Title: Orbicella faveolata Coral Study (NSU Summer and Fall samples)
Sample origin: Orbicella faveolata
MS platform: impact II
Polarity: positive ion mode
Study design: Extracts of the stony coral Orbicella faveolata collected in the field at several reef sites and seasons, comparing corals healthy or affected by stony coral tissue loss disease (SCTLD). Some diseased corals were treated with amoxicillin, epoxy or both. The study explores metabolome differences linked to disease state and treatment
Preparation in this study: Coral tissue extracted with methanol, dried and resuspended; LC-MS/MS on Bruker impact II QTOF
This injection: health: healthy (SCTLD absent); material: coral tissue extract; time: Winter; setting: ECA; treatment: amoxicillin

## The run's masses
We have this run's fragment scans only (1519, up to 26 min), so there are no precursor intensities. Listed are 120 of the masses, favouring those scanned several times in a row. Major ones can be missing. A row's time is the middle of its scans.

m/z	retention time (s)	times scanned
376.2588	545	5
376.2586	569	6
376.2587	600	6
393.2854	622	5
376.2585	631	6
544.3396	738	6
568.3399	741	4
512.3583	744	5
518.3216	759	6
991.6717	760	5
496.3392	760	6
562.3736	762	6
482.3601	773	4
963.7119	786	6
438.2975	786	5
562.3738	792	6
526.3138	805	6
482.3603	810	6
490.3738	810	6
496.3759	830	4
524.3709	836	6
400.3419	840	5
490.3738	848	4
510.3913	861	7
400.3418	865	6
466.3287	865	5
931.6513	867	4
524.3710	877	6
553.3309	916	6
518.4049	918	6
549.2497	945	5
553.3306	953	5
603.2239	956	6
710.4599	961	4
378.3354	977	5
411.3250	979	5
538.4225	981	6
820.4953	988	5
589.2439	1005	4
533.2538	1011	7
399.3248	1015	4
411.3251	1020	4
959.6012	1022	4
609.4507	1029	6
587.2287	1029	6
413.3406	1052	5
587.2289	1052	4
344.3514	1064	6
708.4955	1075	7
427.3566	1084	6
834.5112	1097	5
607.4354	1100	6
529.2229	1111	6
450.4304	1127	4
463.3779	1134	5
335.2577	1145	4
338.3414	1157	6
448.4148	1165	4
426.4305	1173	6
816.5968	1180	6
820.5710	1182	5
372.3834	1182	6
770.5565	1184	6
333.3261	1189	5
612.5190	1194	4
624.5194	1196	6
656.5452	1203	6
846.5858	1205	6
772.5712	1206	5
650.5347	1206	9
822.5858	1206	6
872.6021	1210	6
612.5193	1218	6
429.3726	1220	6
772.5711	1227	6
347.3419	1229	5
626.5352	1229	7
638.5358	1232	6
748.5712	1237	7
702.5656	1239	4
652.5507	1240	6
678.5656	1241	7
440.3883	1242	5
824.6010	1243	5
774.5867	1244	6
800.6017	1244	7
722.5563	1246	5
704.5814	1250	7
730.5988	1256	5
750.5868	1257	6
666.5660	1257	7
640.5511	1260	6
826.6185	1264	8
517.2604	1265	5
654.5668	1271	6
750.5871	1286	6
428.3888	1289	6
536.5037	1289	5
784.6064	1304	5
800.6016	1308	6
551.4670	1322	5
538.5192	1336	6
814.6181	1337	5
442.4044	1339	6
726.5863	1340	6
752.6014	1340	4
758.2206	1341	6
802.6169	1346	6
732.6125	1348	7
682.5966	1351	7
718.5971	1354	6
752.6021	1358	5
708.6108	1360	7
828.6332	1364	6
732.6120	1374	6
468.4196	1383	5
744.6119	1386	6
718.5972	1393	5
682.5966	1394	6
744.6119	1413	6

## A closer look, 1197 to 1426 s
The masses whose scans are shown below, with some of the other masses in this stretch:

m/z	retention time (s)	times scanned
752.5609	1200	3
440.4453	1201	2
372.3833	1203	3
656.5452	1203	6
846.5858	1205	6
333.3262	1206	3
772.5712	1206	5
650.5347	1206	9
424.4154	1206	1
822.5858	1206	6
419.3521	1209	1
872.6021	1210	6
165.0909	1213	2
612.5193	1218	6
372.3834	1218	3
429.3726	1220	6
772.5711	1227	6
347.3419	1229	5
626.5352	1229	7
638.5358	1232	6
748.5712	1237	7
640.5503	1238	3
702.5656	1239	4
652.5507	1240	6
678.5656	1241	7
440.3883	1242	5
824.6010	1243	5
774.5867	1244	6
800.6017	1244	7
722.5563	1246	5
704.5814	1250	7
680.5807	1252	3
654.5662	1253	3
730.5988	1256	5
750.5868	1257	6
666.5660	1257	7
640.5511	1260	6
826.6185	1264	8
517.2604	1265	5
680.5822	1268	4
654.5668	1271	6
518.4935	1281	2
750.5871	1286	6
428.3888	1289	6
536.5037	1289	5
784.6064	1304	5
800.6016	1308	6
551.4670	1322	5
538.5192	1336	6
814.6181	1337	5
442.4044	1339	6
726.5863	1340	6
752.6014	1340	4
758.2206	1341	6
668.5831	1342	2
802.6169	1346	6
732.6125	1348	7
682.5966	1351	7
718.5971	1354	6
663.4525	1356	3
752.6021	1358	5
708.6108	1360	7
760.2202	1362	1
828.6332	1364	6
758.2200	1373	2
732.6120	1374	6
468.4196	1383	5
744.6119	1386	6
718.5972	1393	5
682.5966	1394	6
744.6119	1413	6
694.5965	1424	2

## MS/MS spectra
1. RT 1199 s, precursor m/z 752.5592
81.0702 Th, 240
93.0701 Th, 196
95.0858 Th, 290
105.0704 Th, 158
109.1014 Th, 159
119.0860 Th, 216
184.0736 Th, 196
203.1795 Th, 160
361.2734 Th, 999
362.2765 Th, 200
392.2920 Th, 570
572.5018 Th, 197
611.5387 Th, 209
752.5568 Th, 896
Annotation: The ion is C43H79NO7P+.
Peak formulas, by exact mass:
- 81.0702 C6H9+
- 93.0701 C7H9+
- 95.0858 C7H11+
- 105.0704 C8H9+
- 109.1014 C8H13+
- 119.0860 C9H11+
- 184.0736 C5H15NO4P+
- 203.1795 C15H23+
- 361.2734 C23H37O3+
- 392.2920 C20H43NO4P+
- 611.5387 C41H71O3+
- 752.5568 precursor

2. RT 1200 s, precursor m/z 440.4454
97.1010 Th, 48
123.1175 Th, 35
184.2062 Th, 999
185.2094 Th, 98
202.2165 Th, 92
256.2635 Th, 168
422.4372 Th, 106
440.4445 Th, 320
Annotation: Likely formula C28H57NO2 ([M+H]+, ion C28H58NO2+).
Peak formulas, by exact mass:
- 97.1010 C7H13+
- 184.2062 C12H26N+
- 202.2165 C12H28NO+
- 256.2635 C16H34NO+
- 422.4372 C28H56NO+ loss of H2O
- 440.4445 precursor

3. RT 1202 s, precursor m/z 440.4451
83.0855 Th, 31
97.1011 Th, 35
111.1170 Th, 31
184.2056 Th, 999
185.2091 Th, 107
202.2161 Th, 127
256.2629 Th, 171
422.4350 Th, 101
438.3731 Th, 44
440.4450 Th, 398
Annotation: Likely formula C28H57NO2 ([M+H]+, ion C28H58NO2+).
Peak formulas, by exact mass:
- 184.2056 C12H26N+
- 202.2161 C12H28NO+
- 256.2629 C16H34NO+
- 422.4350 C28H56NO+ loss of H2O
- 440.4450 precursor

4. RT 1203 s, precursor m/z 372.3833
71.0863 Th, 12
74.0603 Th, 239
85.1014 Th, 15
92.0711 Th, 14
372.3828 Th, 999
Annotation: Likely formula C23H49NO2 ([M+H]+, ion C23H50NO2+).
Peak formulas, by exact mass:
- 71.0863 C5H11+
- 74.0603 C3H8NO+
- 85.1014 C6H13+
- 92.0711 C3H10NO2+
- 372.3828 precursor

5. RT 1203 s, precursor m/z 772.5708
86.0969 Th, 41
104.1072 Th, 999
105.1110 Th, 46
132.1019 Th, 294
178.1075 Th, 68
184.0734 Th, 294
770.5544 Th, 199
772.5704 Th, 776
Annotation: Likely formula C46H77NO8 ([M+H]+, ion C46H78NO8+). Likely class: Glycerolipids.
Peak formulas, by exact mass:
- 86.0969 C5H12N+
- 104.1072 C5H14NO+
- 132.1019 C6H14NO2+
- 178.1075 C7H16NO4+
- 772.5704 precursor

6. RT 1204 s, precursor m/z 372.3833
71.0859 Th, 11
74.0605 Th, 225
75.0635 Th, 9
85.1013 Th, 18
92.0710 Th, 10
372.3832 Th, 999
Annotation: Likely formula C23H49NO2 ([M+H]+, ion C23H50NO2+).
Peak formulas, by exact mass:
- 71.0859 C5H11+
- 74.0605 C3H8NO+
- 85.1013 C6H13+
- 92.0710 C3H10NO2+
- 372.3832 precursor

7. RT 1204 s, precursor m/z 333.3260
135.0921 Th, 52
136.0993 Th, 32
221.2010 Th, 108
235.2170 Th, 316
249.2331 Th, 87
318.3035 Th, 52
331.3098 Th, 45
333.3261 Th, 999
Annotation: Ion formula probably C22H41N2+.
Peak formulas, by exact mass:
- 135.0921 C8H11N2+
- 136.0993 C8H12N2+•
- 221.2010 C14H25N2+
- 235.2170 C15H27N2+ loss of C7H14
- 249.2331 C16H29N2+ loss of C6H12
- 318.3035 C21H38N2+•
- 333.3261 precursor

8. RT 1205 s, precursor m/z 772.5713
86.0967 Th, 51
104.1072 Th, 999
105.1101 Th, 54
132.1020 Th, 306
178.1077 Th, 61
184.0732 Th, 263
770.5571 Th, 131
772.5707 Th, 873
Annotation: Likely formula C46H77NO8 ([M+H]+, ion C46H78NO8+).
Peak formulas, by exact mass:
- 86.0967 C5H12N+
- 104.1072 C5H14NO+
- 132.1020 C6H14NO2+
- 178.1077 C7H16NO4+
- 772.5707 precursor

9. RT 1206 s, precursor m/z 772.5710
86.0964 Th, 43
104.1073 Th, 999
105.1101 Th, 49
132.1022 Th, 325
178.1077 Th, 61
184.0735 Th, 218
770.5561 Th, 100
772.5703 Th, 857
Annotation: Likely formula C46H77NO8 ([M+H]+, ion C46H78NO8+).
Peak formulas, by exact mass:
- 86.0964 C5H12N+
- 104.1073 C5H14NO+
- 132.1022 C6H14NO2+
- 178.1077 C7H16NO4+
- 772.5703 precursor

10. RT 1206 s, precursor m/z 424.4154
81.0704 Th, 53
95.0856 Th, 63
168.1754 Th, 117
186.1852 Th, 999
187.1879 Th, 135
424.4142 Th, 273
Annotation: The ion is C27H54NO2+.
Peak formulas, by exact mass:
- 81.0704 C6H9+
- 95.0856 C7H11+
- 168.1754 C11H22N+
- 186.1852 C11H24NO+
- 424.4142 precursor

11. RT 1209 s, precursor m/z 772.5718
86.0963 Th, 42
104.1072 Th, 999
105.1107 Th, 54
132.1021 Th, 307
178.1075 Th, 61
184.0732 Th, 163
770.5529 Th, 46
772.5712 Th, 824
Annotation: Ion formula probably C46H78NO8+.
Peak formulas, by exact mass:
- 86.0963 C5H12N+
- 104.1072 C5H14NO+
- 132.1021 C6H14NO2+
- 178.1075 C7H16NO4+
- 772.5712 precursor

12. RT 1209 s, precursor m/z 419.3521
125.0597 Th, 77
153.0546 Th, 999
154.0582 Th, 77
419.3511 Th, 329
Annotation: Likely formula C27H46O3 ([M+H]+, ion C27H47O3+).
Possible structures for C27H46O3 [M+H]+ (probability):
- CCCCCCCCCCCCCCCCCCCCC1=CC(=O)C=C(OC)C1=O (in silico): 8%
- COc1c(O)cc(O)cc1CCC(C)CCCC(C)CCCC(C)CCC=C(C)C: 4%
- not listed: 88%
Peak formulas, by exact mass:
- 125.0597 C7H9O2+
- 153.0546 C8H9O3+
- 419.3511 precursor

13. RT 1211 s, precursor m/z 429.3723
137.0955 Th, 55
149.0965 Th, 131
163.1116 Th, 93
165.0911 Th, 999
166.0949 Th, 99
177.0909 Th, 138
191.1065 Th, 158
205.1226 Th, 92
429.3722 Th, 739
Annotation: The ion is C29H49O2+.
Possible structures for C29H48O2 [M+H]+ (probability):
- Cc1c(C)c2c(c(C)c1O)CCC(C)(C=CCC(C)CCCC(C)CCCC(C)C)O2: 26%
- not listed: 74%
Peak formulas, by exact mass:
- 137.0955 C9H13O+
- 149.0965 C10H13O+
- 163.1116 C11H15O+
- 165.0911 C10H13O2+
- 177.0909 C11H13O2+
- 191.1065 C12H15O2+
- 205.1226 C13H17O2+
- 429.3722 precursor

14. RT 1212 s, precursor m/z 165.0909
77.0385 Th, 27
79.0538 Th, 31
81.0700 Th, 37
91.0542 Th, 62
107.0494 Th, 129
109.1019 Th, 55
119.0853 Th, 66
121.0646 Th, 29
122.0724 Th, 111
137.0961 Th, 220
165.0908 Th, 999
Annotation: The ion is C10H13O2+. May be an in-source fragment.
Peak formulas, by exact mass:
- 77.0385 C6H5+ loss of C4H8O2
- 79.0538 C6H7+ loss of C4H6O2
- 81.0700 C6H9+ loss of C4H4O2
- 91.0542 C7H7+ loss of C3H6O2
- 107.0494 C7H7O+ loss of C3H6O
- 109.1019 C8H13+ loss of C2O2
- 119.0853 C9H11+ loss of CH2O2
- 121.0646 C8H9O+ loss of C2H4O
- 122.0724 C8H10O+•
- 137.0961 C9H13O+ loss of CO
- 165.0908 precursor

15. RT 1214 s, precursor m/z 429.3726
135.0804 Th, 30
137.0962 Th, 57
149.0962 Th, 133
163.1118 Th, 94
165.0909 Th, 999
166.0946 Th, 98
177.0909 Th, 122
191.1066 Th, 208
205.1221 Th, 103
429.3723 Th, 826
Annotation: The ion is C29H49O2+.
Possible structures for C29H48O2 [M+H]+ (probability):
- Cc1c(C)c2c(c(C)c1O)CCC(C)(C=CCC(C)CCCC(C)CCCC(C)C)O2: 26%
- not listed: 74%
Peak formulas, by exact mass:
- 137.0962 C9H13O+
- 149.0962 C10H13O+
- 163.1118 C11H15O+
- 165.0909 C10H13O2+
- 177.0909 C11H13O2+
- 191.1066 C12H15O2+
- 205.1221 C13H17O2+
- 429.3723 precursor

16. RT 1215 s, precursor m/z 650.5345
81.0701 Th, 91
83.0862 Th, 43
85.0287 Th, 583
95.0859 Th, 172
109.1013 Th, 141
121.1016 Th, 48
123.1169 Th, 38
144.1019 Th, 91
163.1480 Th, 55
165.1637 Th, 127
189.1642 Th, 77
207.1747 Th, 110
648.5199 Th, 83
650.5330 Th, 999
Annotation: Level 4: C39H72NO6+.
Peak formulas, by exact mass:
- 81.0701 C6H9+
- 83.0862 C6H11+
- 85.0287 C4H5O2+
- 95.0859 C7H11+
- 109.1013 C8H13+
- 121.1016 C9H13+
- 123.1169 C9H15+
- 163.1480 C12H19+
- 165.1637 C12H21+
- 189.1642 C14H21+
- 207.1747 C14H23O+
- 650.5330 precursor

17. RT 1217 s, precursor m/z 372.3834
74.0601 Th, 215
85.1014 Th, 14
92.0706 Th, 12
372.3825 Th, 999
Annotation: Likely formula C23H49NO2 ([M+H]+, ion C23H50NO2+).
Peak formulas, by exact mass:
- 74.0601 C3H8NO+
- 85.1014 C6H13+
- 92.0706 C3H10NO2+
- 372.3825 precursor

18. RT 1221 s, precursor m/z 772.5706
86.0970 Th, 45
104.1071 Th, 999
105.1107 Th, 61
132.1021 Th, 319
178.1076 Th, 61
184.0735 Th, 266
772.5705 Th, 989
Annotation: Ion formula probably C46H78NO8+.
Peak formulas, by exact mass:
- 86.0970 C5H12N+
- 104.1071 C5H14NO+
- 132.1021 C6H14NO2+
- 178.1076 C7H16NO4+
- 772.5705 precursor

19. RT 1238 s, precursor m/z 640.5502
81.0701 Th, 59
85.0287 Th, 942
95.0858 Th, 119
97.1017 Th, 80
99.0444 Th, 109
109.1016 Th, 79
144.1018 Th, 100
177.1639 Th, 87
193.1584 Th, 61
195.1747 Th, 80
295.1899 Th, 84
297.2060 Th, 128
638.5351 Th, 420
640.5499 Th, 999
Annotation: Formula only (level 4): ion C38H74NO6+; adduct uncertain.
Peak formulas, by exact mass:
- 81.0701 C6H9+
- 85.0287 C4H5O2+
- 95.0858 C7H11+
- 97.1017 C7H13+
- 99.0444 C5H7O2+
- 109.1016 C8H13+
- 177.1639 C13H21+
- 193.1584 C13H21O+
- 195.1747 C13H23O+
- 295.1899 C17H27O4+
- 297.2060 C17H29O4+
- 640.5499 precursor

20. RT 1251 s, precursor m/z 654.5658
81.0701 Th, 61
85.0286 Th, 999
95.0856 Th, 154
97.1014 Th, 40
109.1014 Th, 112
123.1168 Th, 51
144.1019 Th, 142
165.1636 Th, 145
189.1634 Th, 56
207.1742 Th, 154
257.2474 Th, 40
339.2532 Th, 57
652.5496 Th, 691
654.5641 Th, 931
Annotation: Level 4: C39H76NO6+.
Peak formulas, by exact mass:
- 81.0701 C6H9+
- 85.0286 C4H5O2+
- 95.0856 C7H11+
- 97.1014 C7H13+
- 109.1014 C8H13+
- 123.1168 C9H15+
- 165.1636 C12H21+
- 189.1634 C14H21+
- 207.1742 C14H23O+
- 257.2474 C16H33O2+
- 339.2532 C20H35O4+
- 654.5641 precursor

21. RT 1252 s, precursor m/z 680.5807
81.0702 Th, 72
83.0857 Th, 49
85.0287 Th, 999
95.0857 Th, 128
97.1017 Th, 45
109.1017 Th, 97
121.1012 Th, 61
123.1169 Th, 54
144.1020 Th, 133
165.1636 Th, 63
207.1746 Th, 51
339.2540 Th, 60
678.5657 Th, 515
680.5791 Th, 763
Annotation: Formula only (level 4): ion C41H78NO6+; adduct uncertain.
Peak formulas, by exact mass:
- 81.0702 C6H9+
- 83.0857 C6H11+
- 85.0287 C4H5O2+
- 95.0857 C7H11+
- 97.1017 C7H13+
- 109.1017 C8H13+
- 121.1012 C9H13+
- 123.1169 C9H15+
- 165.1636 C12H21+
- 207.1746 C14H23O+
- 339.2540 C20H35O4+
- 680.5791 precursor

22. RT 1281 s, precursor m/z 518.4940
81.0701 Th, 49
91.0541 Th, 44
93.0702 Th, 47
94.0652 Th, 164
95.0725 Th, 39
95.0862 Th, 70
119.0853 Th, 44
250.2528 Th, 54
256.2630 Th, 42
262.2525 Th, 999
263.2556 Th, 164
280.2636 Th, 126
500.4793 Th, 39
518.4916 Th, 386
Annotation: The ion is C34H64NO2+.
Peak formulas, by exact mass:
- 81.0701 C6H9+
- 91.0541 C7H7+
- 93.0702 C7H9+
- 94.0652 C6H8N+
- 95.0862 C7H11+
- 119.0853 C9H11+
- 250.2528 C17H32N+
- 256.2630 C16H34NO+
- 262.2525 C18H32N+
- 280.2636 C18H34NO+
- 518.4916 precursor

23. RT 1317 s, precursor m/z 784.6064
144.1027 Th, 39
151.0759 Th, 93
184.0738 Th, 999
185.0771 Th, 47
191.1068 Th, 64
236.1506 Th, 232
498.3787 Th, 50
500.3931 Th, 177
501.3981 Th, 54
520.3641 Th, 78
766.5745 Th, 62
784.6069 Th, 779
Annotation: Level 3: DGTS 38:6 | C48H81NO7 | [M+H]+.
Peak formulas, by exact mass:
- 151.0759 C9H11O2+
- 191.1068 C12H15O2+
- 498.3787 C28H52NO6+
- 500.3931 C28H54NO6+
- 520.3641 C30H50NO6+
- 784.6069 precursor

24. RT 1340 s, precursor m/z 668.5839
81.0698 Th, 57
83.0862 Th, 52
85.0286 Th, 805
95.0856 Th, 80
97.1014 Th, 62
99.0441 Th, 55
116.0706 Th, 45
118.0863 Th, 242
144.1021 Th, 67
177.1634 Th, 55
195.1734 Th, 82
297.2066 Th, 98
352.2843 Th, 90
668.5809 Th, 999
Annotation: Low-mass fragments fit 144.1021 C7H14NO2+, 118.0863 C5H12NO2+, 116.0706 C5H10NO2+, 99.0441 C5H7O2+, 97.1014 C7H13+, 95.0856 C7H11+, 85.0286 C4H5O2+, 81.0698 C6H9+. Formula: undetermined. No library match.

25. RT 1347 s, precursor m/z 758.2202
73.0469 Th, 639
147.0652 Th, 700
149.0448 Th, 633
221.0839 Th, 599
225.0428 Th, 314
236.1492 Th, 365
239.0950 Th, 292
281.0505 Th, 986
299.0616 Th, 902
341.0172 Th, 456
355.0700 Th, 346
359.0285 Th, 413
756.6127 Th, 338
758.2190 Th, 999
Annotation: Low-mass fragments fit 149.0448 C5H9O5+. Formula: undetermined. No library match.

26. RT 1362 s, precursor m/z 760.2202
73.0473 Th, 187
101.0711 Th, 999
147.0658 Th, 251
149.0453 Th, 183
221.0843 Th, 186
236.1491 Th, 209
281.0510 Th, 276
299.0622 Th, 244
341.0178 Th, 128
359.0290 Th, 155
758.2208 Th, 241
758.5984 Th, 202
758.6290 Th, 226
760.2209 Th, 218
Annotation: Low-mass fragments fit 101.0711 C4H9N2O+. Formula: undetermined. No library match.

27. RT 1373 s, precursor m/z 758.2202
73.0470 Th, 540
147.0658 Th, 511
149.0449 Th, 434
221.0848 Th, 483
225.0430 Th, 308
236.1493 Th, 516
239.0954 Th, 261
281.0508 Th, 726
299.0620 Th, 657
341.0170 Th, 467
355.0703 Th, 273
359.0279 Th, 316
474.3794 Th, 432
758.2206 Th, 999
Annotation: Low-mass fragments fit 149.0449 C5H9O5+. Formula: undetermined. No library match.

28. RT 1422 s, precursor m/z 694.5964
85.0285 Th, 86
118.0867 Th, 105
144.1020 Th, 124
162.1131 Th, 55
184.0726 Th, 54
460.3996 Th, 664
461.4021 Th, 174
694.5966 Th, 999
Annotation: Candidate ion formulas, none certain: C42H80NO6+, score 0.85. If C42H80NO6+: peaks explained: 460.3996 C26H54NO5+, 162.1131 C7H16NO3+, 85.0285 C4H5O2+. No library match.

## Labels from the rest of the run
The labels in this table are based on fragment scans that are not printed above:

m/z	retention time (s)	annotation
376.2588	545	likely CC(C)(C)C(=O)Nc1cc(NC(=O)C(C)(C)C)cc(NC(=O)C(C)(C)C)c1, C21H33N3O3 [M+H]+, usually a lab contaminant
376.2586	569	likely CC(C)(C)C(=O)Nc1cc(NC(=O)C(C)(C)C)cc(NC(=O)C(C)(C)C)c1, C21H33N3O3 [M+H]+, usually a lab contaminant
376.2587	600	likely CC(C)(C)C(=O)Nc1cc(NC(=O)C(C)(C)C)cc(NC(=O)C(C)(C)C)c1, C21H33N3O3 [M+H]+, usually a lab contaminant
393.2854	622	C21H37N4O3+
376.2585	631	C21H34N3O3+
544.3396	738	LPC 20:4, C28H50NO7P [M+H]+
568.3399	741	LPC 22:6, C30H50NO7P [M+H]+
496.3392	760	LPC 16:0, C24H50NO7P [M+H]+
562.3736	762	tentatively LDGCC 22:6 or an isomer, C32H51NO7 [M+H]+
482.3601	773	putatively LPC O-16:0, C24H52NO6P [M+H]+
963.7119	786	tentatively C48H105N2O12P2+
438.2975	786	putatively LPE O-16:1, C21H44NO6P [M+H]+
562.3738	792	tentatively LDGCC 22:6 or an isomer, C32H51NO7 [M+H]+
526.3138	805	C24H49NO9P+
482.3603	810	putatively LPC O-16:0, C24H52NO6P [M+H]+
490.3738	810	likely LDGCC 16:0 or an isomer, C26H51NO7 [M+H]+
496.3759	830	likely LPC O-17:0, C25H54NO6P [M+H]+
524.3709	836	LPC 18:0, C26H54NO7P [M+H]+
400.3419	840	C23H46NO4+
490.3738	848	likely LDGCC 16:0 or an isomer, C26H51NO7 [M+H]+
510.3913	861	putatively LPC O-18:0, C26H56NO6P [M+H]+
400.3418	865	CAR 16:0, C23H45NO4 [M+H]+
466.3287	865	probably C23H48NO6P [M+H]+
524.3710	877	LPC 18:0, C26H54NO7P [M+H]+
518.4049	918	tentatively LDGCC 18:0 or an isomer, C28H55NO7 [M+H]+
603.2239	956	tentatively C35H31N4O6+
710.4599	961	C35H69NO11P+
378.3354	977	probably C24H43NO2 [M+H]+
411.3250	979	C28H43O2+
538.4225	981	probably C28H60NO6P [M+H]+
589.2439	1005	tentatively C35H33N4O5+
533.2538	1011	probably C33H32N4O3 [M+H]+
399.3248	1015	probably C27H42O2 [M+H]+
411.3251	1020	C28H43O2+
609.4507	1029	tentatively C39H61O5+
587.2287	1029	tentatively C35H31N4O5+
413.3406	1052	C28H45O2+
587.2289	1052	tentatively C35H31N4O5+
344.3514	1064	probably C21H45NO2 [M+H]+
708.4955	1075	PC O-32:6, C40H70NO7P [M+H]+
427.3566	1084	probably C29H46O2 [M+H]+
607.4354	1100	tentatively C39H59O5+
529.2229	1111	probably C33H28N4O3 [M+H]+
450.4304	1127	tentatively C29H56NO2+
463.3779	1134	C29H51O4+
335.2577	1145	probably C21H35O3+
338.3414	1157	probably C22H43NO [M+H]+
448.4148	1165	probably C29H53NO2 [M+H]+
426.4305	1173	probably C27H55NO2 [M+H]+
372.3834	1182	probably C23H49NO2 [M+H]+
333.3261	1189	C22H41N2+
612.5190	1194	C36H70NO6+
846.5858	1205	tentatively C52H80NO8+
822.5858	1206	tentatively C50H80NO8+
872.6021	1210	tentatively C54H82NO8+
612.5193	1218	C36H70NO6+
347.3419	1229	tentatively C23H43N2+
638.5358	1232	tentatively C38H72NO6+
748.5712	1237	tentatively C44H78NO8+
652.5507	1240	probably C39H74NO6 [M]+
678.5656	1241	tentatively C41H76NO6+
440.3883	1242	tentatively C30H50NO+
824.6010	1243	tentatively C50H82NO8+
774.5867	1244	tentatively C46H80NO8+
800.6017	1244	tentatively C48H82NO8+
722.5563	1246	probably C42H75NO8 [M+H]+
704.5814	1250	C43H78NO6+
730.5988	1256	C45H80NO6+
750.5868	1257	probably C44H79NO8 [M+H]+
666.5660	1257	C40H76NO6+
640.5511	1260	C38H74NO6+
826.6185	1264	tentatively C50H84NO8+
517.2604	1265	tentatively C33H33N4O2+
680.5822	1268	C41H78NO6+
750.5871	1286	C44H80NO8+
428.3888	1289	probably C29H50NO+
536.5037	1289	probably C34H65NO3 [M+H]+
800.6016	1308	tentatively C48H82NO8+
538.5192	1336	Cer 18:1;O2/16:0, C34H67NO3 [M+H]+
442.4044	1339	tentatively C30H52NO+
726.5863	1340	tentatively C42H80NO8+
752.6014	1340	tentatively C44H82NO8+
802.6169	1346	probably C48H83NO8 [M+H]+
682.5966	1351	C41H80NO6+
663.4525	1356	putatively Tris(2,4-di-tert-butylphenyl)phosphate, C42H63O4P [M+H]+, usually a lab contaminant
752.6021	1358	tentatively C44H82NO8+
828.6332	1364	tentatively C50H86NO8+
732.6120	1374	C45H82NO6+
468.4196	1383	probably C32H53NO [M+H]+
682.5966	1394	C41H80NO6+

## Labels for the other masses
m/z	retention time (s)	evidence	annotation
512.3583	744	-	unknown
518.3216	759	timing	probably [M+Na]+ of the molecule that gives 496.3392 (LPC 16:0)
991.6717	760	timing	probably [2M+H]+ of the molecule that gives 496.3392 (LPC 16:0)
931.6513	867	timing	probably [2M+H]+ of the molecule that gives 466.3287 (C23H48NO6P)
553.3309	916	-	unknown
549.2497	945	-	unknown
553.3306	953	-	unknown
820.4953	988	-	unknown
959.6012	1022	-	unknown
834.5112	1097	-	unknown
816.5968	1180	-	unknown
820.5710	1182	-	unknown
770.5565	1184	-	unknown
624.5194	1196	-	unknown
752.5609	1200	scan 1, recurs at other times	C43H79NO7P+ (perhaps background, or a peak's tail)
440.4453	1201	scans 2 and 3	probably C28H57NO2 [M+H]+
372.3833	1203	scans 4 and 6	probably C23H49NO2 [M+H]+
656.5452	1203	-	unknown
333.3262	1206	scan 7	tentatively C22H41N2+
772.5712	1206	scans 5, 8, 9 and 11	probably C46H77NO8 [M+H]+
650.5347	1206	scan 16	C39H72NO6+
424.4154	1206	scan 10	C27H54NO2+
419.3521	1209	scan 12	probably C27H46O3 [M+H]+
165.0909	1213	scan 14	C10H13O2+
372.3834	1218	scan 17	probably C23H49NO2 [M+H]+
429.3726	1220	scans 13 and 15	C29H49O2+
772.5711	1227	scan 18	tentatively C46H78NO8+
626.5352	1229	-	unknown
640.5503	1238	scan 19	C38H74NO6+
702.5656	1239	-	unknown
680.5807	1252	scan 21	C41H78NO6+
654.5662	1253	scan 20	C39H76NO6+
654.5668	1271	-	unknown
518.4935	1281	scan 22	C34H64NO2+
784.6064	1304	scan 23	DGTS 38:6, C48H81NO7 [M+H]+
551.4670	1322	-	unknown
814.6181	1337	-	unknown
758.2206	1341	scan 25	unknown
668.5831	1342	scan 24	unknown
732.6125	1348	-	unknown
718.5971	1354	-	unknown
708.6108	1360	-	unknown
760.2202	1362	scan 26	unknown
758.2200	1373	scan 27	unknown
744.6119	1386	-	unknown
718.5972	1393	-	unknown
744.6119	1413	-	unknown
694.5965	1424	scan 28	unknown

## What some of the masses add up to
- At 760 s, 3 masses probably come from one molecule, LPC 16:0 (C24H50NO7P): 496.3392 [M+H]+, 518.3216 [M+Na]+ and 991.6717 [2M+H]+.
- At 865 s, 2 masses probably come from one molecule, C23H48NO6P: 466.3287 [M+H]+ and 931.6513 [2M+H]+.